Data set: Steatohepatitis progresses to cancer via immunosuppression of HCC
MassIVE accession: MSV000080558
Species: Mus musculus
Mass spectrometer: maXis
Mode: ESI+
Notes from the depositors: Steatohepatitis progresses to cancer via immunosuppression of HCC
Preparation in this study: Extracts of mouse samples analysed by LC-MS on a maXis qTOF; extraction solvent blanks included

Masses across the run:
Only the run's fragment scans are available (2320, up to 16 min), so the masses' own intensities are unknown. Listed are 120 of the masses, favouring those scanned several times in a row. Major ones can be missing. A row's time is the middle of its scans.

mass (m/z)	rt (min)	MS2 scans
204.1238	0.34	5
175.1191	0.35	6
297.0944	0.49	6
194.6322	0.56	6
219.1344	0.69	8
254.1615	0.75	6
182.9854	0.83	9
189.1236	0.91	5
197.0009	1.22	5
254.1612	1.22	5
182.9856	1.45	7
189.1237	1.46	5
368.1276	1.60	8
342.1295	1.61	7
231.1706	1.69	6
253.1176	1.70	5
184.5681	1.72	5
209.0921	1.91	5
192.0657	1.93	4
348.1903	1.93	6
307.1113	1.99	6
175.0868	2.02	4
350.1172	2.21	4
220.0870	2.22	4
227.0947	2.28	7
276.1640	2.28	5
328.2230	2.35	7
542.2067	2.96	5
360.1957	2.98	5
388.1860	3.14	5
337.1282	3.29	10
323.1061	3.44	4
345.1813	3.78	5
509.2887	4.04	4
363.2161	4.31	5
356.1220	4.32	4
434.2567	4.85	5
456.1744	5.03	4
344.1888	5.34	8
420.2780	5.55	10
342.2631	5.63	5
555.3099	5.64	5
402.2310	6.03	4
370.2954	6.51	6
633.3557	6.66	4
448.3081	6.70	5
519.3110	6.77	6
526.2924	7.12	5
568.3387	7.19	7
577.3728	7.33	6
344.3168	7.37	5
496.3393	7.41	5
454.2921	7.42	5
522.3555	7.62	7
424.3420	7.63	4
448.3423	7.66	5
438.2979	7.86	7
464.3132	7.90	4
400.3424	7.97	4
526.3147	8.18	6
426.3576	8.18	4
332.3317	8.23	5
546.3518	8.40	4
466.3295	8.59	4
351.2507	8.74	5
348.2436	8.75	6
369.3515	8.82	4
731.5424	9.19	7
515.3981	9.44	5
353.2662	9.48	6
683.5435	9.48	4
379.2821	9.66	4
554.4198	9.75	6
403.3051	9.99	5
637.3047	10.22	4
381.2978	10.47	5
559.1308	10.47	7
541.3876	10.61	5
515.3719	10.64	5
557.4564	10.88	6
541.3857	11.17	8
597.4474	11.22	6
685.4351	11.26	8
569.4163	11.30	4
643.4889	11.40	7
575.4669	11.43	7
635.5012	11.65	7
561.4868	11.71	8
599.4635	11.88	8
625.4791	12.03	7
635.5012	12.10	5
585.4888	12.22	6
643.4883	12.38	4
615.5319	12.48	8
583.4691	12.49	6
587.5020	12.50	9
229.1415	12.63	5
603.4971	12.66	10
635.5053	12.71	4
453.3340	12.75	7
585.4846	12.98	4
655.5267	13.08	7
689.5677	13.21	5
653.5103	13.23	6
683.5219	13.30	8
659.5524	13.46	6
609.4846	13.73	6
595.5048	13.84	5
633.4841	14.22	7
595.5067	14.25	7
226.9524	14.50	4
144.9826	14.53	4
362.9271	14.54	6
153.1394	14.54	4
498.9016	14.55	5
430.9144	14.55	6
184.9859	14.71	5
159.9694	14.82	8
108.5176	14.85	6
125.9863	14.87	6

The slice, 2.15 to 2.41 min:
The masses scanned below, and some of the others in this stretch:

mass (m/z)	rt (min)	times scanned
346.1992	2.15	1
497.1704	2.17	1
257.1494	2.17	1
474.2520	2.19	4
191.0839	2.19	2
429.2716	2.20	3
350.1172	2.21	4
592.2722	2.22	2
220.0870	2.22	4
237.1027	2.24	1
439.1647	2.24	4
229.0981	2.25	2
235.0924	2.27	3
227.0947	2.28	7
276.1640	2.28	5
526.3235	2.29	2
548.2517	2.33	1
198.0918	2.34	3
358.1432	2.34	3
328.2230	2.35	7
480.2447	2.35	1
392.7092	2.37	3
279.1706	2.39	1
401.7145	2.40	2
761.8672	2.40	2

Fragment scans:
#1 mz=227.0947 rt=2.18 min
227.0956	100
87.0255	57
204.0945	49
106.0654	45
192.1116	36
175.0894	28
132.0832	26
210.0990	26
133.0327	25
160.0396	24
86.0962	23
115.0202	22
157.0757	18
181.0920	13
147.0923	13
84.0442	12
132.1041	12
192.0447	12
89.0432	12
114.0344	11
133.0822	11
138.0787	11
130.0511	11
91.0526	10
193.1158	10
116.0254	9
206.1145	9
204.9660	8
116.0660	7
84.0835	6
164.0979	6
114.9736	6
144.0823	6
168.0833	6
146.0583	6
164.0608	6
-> Fragments with one fitting formula: 106.0654 C7H8N+, 86.0962 C5H12N+. Possible markers: 86.0962 (leucine or isoleucine immonium).

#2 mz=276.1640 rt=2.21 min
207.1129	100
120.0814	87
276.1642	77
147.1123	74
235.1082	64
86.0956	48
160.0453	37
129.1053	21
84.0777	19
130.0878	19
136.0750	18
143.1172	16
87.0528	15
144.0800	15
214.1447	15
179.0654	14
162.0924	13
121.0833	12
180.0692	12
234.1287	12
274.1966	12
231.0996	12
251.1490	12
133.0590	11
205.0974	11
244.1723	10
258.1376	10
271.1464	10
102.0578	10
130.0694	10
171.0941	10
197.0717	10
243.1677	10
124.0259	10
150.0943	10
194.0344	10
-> Fragments with one fitting formula: 130.0878 C6H12NO2+, 86.0956 C5H12N+. Possible markers: 86.0956 (leucine or isoleucine immonium).

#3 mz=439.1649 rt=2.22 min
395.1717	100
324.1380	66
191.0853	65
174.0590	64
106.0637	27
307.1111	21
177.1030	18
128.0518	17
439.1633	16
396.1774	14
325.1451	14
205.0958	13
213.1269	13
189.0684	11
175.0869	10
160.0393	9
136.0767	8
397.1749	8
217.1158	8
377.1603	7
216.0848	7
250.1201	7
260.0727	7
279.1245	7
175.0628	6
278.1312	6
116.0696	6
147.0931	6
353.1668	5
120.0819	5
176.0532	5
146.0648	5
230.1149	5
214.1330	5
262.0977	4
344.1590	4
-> Ion C19H27N4O6S+, likely [M+H]+ of C19H26N4O6S; structure open.
Annotated peaks: 106.0637 = C7H8N+; 116.0696 = C5H10NO2+; 120.0819 = C8H10N+; 128.0518 = C6H10NS+; 136.0767 = C8H10NO+; 146.0648 = C6H12NOS+; 147.0931 = C9H11N2+; 160.0393 = C9H6NO2+; 174.0590 = C7H12NO2S+; 175.0869 = C10H11N2O+; 176.0532 = C10H10NS+; 177.1030 = C10H13N2O+; 205.0958 = C11H13N2O2+; 213.1269 = C15H17O+; 217.1158 = C9H17N2O4+; 262.0977 = C16H12N3O+; 307.1111 = C15H19N2O3S+; 324.1380 = C15H22N3O3S+; 344.1590 = C18H22N3O4+ loss of CH5NO2S; 353.1668 = C16H25N4O3S+ loss of C3H2O3; 395.1717 = C18H27N4O4S+ loss of CO2; 439.1633 = C19H27N4O6S+ precursor

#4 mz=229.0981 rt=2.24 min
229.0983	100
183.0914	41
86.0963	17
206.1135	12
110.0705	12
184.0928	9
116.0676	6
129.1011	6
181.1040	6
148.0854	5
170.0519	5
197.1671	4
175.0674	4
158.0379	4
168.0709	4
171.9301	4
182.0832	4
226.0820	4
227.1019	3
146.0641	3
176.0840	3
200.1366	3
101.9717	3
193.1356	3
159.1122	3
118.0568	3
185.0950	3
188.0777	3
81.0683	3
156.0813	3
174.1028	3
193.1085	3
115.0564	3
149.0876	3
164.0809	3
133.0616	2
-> Ion formula C13H13N2O2+; adduct and structure open. A better scan would help confirm this.

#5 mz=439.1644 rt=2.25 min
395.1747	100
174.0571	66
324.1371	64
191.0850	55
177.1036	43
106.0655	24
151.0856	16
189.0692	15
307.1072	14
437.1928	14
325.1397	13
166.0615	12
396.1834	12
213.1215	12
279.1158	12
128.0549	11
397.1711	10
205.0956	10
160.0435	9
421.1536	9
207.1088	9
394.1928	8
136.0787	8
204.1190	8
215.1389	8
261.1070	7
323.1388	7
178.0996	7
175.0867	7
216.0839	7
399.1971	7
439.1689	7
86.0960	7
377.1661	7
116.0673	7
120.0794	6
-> Ion C19H27N4O6S+, likely [M+H]+ of C19H26N4O6S; structure open.
Annotated peaks: 86.0960 = C5H12N+; 106.0655 = C7H8N+; 120.0794 = C8H10N+; 136.0787 = C5H14NOS+; 151.0856 = C8H11N2O+; 160.0435 = C6H10NO2S+; 166.0615 = C7H8N3O2+; 174.0571 = C7H12NO2S+; 175.0867 = C10H11N2O+; 178.0996 = C6H16N3OS+; 205.0956 = C11H13N2O2+; 207.1088 = C6H15N4O4+; 213.1215 = C10H17N2O3+; 215.1389 = C10H19N2O3+; 216.0839 = C13H14NS+; 279.1158 = C14H19N2O2S+; 377.1661 = C18H25N4O3S+ loss of CH2O3; 395.1747 = C18H27N4O4S+ loss of CO2; 421.1536 = C19H25N4O5S+ loss of H2O; 439.1689 = C19H27N4O6S+ precursor

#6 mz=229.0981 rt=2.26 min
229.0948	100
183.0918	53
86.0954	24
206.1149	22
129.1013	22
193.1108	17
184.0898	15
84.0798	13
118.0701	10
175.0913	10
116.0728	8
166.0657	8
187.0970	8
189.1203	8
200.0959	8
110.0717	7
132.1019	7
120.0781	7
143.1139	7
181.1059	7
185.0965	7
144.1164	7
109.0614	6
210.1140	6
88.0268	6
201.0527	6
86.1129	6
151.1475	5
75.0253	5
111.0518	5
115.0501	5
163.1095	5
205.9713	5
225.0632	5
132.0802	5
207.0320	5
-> Ion formula C13H13N2O2+; adduct and structure open. A better scan would help confirm this.

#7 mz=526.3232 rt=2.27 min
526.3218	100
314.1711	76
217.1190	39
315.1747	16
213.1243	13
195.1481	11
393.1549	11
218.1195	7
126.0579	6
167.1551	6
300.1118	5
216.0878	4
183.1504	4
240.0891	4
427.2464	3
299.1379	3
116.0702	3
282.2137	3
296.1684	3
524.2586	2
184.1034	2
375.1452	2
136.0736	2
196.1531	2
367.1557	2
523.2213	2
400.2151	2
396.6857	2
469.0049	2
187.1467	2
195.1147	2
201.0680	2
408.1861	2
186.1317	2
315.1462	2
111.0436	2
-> Ion C25H44N5O7+, likely [M+H]+ of C25H43N5O7; structure open. Class: Polypeptides.
Annotated peaks: 167.1551 = C10H19N2+; 183.1504 = C10H19N2O+; 195.1481 = C11H19N2O+; 213.1243 = C10H17N2O3+; 217.1190 = C9H17N2O4+; 314.1711 = C14H24N3O5+; 526.3218 = C25H44N5O7+ precursor
Candidates for C25H43N5O7 [M+H]+, with the chance of each: CCC(C)C(NC(=O)C(N)C(C)C)C(=O)N1CCCC1C(=O)N1CCCC1C(=O)NC(C(=O)O)C(C)O (in silico) 0.10; CC(C)CC(NC(=O)C(N)C(C)C)C(=O)N1CCCC1C(=O)N1CCCC1C(=O)NC(C(=O)O)C(C)O (in silico) 0.07; not listed 0.83

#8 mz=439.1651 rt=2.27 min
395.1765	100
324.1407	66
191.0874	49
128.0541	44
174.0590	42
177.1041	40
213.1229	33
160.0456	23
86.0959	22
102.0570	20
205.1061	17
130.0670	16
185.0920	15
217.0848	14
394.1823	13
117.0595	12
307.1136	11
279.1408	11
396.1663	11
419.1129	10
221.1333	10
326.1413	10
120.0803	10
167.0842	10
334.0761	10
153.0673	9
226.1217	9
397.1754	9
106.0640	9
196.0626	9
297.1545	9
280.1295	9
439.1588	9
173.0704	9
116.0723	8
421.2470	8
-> Ion C19H27N4O6S+, likely [M+H]+ of C19H26N4O6S; structure open. A better scan would help confirm this.
Annotated peaks: 86.0959 = C5H12N+; 106.0640 = C7H8N+; 120.0803 = C8H10N+; 128.0541 = C6H10NS+; 130.0670 = C6H12NS+; 153.0673 = C7H9N2O2+; 173.0704 = C10H9N2O+; 174.0590 = C7H12NO2S+; 177.1041 = C7H17N2OS+; 185.0920 = C8H13N2O3+; 191.0874 = C12H15S+; 196.0626 = C6H14NO4S+; 213.1229 = C10H17N2O3+; 217.0848 = C13H13O3+; 279.1408 = C16H23O2S+; 326.1413 = C16H24NO4S+; 334.0761 = C16H16NO5S+; 395.1765 = C18H27N4O4S+ loss of CO2

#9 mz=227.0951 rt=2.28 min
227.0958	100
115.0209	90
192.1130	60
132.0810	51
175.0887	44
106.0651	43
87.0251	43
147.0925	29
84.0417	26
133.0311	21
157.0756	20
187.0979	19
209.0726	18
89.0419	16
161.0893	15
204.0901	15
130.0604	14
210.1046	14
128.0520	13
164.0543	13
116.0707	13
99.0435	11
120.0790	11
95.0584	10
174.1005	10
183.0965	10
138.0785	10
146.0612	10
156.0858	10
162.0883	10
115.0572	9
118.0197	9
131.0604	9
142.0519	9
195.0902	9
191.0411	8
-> Fragments with one fitting formula: 132.0810 C9H10N+.

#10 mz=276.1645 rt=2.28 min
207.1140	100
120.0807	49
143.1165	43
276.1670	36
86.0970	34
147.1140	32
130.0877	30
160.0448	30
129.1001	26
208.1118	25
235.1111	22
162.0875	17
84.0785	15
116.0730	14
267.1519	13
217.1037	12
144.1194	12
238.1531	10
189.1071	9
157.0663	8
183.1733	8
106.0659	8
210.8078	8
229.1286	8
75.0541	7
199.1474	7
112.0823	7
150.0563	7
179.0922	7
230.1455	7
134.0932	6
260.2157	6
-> Fragments with one fitting formula: 130.0877 C6H12NO2+, 86.0970 C5H12N+, 75.0541 C2H7N2O+. Possible markers: 86.0970 (leucine or isoleucine immonium).

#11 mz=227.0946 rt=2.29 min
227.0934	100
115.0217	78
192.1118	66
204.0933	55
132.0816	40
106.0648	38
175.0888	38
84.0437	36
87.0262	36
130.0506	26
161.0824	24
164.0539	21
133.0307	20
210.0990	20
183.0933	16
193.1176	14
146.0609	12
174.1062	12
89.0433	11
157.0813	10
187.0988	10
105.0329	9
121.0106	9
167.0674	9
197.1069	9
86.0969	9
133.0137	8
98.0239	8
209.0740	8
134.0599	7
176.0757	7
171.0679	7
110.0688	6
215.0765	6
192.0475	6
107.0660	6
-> Fragments with one fitting formula: 86.0969 C5H12N+.

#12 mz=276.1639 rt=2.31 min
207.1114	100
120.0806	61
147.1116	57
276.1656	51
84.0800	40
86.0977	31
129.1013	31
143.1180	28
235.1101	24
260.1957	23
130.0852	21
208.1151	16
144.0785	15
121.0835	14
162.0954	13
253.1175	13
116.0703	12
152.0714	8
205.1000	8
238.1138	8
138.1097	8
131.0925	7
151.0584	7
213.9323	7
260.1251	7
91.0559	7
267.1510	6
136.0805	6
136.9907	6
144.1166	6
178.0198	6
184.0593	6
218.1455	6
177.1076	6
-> Fragments with one fitting formula: 147.1116 C6H15N2O2+, 116.0703 C5H10NO2+, 86.0977 C5H12N+, 84.0800 C5H10N+. Possible markers: 86.0977 (leucine or isoleucine immonium), 84.0800 (lysine or pipecolate immonium).

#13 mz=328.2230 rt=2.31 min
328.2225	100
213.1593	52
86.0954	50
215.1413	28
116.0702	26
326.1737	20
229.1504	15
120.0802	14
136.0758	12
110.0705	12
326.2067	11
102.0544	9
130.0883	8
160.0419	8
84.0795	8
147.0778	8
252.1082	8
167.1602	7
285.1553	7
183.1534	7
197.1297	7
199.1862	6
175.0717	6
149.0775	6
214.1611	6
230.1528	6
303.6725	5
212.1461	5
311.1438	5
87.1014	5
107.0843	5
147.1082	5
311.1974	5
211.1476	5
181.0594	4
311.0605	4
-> Best ion formula, uncertain: C16H30N3O4+.
Annotated peaks: 84.0795 = C5H10N+; 86.0954 = C5H12N+; 102.0544 = C4H8NO2+; 107.0843 = C8H11+; 110.0705 = C5H8N3+; 116.0702 = C5H10NO2+; 120.0802 = C8H10N+; 136.0758 = C8H10NO+; 147.0778 = C5H11N2O3+; 175.0717 = C6H11N2O4+; 197.1297 = C10H17N2O2+; 213.1593 = C11H21N2O2+; 311.1974 = C16H27N2O4+ loss of NH3; 328.2225 = C16H30N3O4+ precursor
Candidates for C16H29N3O4 [M+H]+, with the chance of each: Ile-Val-Pro, CCC(C)C(N)C(=O)NC(C(=O)N1CCCC1C(=O)O)C(C)C 0.15; Leu-Val-Pro, CC(C)CC(N)C(=O)NC(C(=O)N1CCCC1C(=O)O)C(C)C 0.13; Val-Leu-Pro, CC(C)CC(NC(=O)C(N)C(C)C)C(=O)N1CCCC1C(=O)O 0.06; Val-Ile-Pro, CCC(C)C(NC(=O)C(N)C(C)C)C(=O)N1CCCC1C(=O)O 0.04; not listed 0.62

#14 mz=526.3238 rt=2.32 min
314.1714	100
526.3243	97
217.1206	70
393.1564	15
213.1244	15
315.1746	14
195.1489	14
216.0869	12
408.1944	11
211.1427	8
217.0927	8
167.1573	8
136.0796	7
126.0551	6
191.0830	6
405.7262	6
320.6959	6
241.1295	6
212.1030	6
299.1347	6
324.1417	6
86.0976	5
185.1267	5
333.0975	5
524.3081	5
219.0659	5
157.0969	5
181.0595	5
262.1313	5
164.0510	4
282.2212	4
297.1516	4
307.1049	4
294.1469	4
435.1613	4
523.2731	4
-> Ion C25H44N5O7+, likely [M+H]+ of C25H43N5O7; structure open. Class: Polypeptides. A better scan would help confirm this.
Annotated peaks: 86.0976 = C5H12N+; 126.0551 = C6H8NO2+; 157.0969 = C7H13N2O2+; 181.0595 = C8H9N2O3+; 191.0830 = C10H11N2O2+; 195.1489 = C11H19N2O+; 211.1427 = C11H19N2O2+; 212.1030 = C9H14N3O3+; 213.1244 = C10H17N2O3+; 217.0927 = C7H13N4O4+; 282.2212 = C20H28N+; 294.1469 = C14H20N3O4+; 299.1347 = C12H19N4O5+; 314.1714 = C14H24N3O5+; 324.1417 = C16H22NO6+; 526.3243 = C25H44N5O7+ precursor
Candidates for C25H43N5O7 [M+H]+, with the chance of each: CCC(C)C(NC(=O)C(N)C(C)C)C(=O)N1CCCC1C(=O)N1CCCC1C(=O)NC(C(=O)O)C(C)O (in silico) 0.09; CC(C)CC(NC(=O)C(N)C(C)C)C(=O)N1CCCC1C(=O)N1CCCC1C(=O)NC(C(=O)O)C(C)O (in silico) 0.06; not listed 0.85

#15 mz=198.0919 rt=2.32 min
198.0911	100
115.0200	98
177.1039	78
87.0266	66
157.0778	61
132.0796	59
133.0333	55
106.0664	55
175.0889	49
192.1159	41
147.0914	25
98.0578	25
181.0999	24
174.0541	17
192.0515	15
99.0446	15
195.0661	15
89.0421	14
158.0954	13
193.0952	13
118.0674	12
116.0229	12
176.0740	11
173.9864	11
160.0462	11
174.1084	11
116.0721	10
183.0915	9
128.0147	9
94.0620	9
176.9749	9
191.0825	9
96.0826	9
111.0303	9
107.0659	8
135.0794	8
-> No confident match or formula.

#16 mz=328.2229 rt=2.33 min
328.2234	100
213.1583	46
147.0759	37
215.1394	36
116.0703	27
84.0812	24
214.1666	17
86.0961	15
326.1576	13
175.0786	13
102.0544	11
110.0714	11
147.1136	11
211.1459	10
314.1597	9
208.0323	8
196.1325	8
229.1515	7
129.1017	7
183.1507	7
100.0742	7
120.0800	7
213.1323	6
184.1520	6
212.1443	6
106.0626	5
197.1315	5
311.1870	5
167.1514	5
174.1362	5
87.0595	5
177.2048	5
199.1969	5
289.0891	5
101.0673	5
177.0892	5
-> Best ion formula, uncertain: C16H30N3O4+.
Annotated peaks: 84.0812 = C5H10N+; 86.0961 = C5H12N+; 100.0742 = C5H10NO+; 102.0544 = C4H8NO2+; 110.0714 = C5H8N3+; 116.0703 = C5H10NO2+; 120.0800 = C8H10N+; 129.1017 = C6H13N2O+; 147.0759 = C5H11N2O3+; 147.1136 = C6H15N2O2+; 183.1507 = C10H19N2O+; 196.1325 = C11H18NO2+; 197.1315 = C15H17+; 211.1459 = C11H19N2O2+; 212.1443 = C15H18N+; 213.1583 = C11H21N2O2+; 215.1394 = C10H19N2O3+; 328.2234 = C16H30N3O4+ precursor
Candidates for C16H29N3O4 [M+H]+, with the chance of each: Leu-Val-Pro, CC(C)CC(N)C(=O)NC(C(=O)N1CCCC1C(=O)O)C(C)C 0.14; Ile-Val-Pro, CCC(C)C(N)C(=O)NC(C(=O)N1CCCC1C(=O)O)C(C)C 0.08; Val-Leu-Pro, CC(C)CC(NC(=O)C(N)C(C)C)C(=O)N1CCCC1C(=O)O 0.05; CNCCOCC(=O)NC(C(=O)N1CCCC1C=O)C(C)(C)C 0.03; not listed 0.70

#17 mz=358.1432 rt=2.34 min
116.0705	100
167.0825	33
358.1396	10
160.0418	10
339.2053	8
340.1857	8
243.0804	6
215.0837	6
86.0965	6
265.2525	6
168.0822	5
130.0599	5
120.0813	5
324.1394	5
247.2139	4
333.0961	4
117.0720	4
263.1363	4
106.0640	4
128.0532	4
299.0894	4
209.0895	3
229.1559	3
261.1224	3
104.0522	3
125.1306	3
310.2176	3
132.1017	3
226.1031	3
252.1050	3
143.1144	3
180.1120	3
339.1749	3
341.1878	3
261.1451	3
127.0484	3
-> Ion C15H24N3O5S+, likely [M+H]+ of C15H23N3O5S; structure open. A better scan would help confirm this.
Annotated peaks: 86.0965 = C5H12N+; 116.0705 = C5H10NO2+; 120.0813 = C8H10N+; 130.0599 = C4H8N3O2+; 160.0418 = C6H10NO2S+; 167.0825 = C8H11N2O2+; 215.0837 = C9H15N2O2S+; 243.0804 = C10H15N2O3S+; 263.1363 = C14H19N2O3+ loss of CH5NO2S; 358.1396 = C15H24N3O5S+ precursor
Candidates, with the chance of each: CSCCC(NC(=O)C1CCC(=O)N1)C(=O)N1CCCC1C(=O)O as [M+H]+ (in silico) 0.17; Glu-Met-Pro, CSCCC(NC(=O)C(N)CCC(=O)O)C(=O)N1CCCC1C(=O)O as [M+H-H2O]+ 0.04; not listed 0.79

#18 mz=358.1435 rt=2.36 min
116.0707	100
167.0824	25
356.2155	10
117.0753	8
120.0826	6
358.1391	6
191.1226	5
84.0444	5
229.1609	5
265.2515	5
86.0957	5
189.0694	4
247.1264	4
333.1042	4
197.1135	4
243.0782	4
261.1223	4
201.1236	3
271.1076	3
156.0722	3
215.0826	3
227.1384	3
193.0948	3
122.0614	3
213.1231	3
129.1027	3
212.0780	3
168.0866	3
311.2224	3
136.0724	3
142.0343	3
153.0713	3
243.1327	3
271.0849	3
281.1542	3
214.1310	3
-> Ion C15H24N3O5S+, likely [M+H]+ of C15H23N3O5S; structure open. A better scan would help confirm this.
Annotated peaks: 84.0444 = C4H6NO+; 86.0957 = C5H12N+; 116.0707 = C5H10NO2+; 120.0826 = C5H14NS+; 167.0824 = C8H11N2O2+; 191.1226 = C8H19N2OS+; 197.1135 = C6H17N2O5+; 358.1391 = C15H24N3O5S+ precursor
Candidates, with the chance of each: CSCCC(NC(=O)C1CCC(=O)N1)C(=O)N1CCCC1C(=O)O as [M+H]+ (in silico) 0.17; Glu-Met-Pro, CSCCC(NC(=O)C(N)CCC(=O)O)C(=O)N1CCCC1C(=O)O as [M+H-H2O]+ 0.04; not listed 0.79

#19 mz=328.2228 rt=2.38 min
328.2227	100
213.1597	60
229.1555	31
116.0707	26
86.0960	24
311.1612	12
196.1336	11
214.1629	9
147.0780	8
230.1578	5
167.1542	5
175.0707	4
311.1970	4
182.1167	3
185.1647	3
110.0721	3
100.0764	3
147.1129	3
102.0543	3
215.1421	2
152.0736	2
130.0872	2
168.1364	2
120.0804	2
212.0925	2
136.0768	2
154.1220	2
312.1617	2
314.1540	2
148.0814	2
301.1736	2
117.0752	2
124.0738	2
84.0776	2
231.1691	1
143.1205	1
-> Ion C16H30N3O4+, likely [M+H]+ of C16H29N3O4; structure open. Class: Carboxylic acids and derivatives.
Annotated peaks: 86.0960 = C5H12N+; 100.0764 = C5H10NO+; 102.0543 = C4H8NO2+; 110.0721 = C5H8N3+; 116.0707 = C5H10NO2+; 147.0780 = C5H11N2O3+; 147.1129 = C6H15N2O2+; 167.1542 = C10H19N2+; 175.0707 = C6H11N2O4+; 182.1167 = C10H16NO2+; 185.1647 = C10H21N2O+; 196.1336 = C11H18NO2+; 213.1597 = C11H21N2O2+; 229.1555 = C11H21N2O3+ loss of C5H9NO; 311.1970 = C16H27N2O4+ loss of NH3; 328.2227 = C16H30N3O4+ precursor
Candidates for C16H29N3O4 [M+H]+, with the chance of each: Val-Leu-Pro, CC(C)CC(NC(=O)C(N)C(C)C)C(=O)N1CCCC1C(=O)O 0.15; Val-Ile-Pro, CCC(C)C(NC(=O)C(N)C(C)C)C(=O)N1CCCC1C(=O)O 0.10; Ile-Val-Pro, CCC(C)C(N)C(=O)NC(C(=O)N1CCCC1C(=O)O)C(C)C 0.05; Leu-Val-Pro, CC(C)CC(N)C(=O)NC(C(=O)N1CCCC1C(=O)O)C(C)C 0.05; not listed 0.65

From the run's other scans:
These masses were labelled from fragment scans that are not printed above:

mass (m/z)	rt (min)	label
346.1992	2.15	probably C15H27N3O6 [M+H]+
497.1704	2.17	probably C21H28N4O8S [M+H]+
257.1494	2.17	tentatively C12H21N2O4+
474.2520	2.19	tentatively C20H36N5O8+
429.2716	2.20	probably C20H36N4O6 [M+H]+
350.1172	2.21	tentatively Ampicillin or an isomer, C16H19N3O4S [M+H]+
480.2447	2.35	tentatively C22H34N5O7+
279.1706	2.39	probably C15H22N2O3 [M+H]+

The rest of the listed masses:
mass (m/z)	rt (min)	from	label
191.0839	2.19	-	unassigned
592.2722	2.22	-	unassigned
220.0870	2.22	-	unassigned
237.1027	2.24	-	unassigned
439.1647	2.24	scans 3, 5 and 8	probably C19H26N4O6S [M+H]+
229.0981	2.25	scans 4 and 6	probably C13H13N2O2+
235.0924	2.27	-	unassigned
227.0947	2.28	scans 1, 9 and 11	unassigned
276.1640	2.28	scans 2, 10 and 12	unassigned
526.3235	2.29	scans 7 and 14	probably C25H43N5O7 [M+H]+
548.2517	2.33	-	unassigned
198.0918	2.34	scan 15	unassigned
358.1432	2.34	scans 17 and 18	probably C15H23N3O5S [M+H]+
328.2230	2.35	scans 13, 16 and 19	probably C16H29N3O4 [M+H]+
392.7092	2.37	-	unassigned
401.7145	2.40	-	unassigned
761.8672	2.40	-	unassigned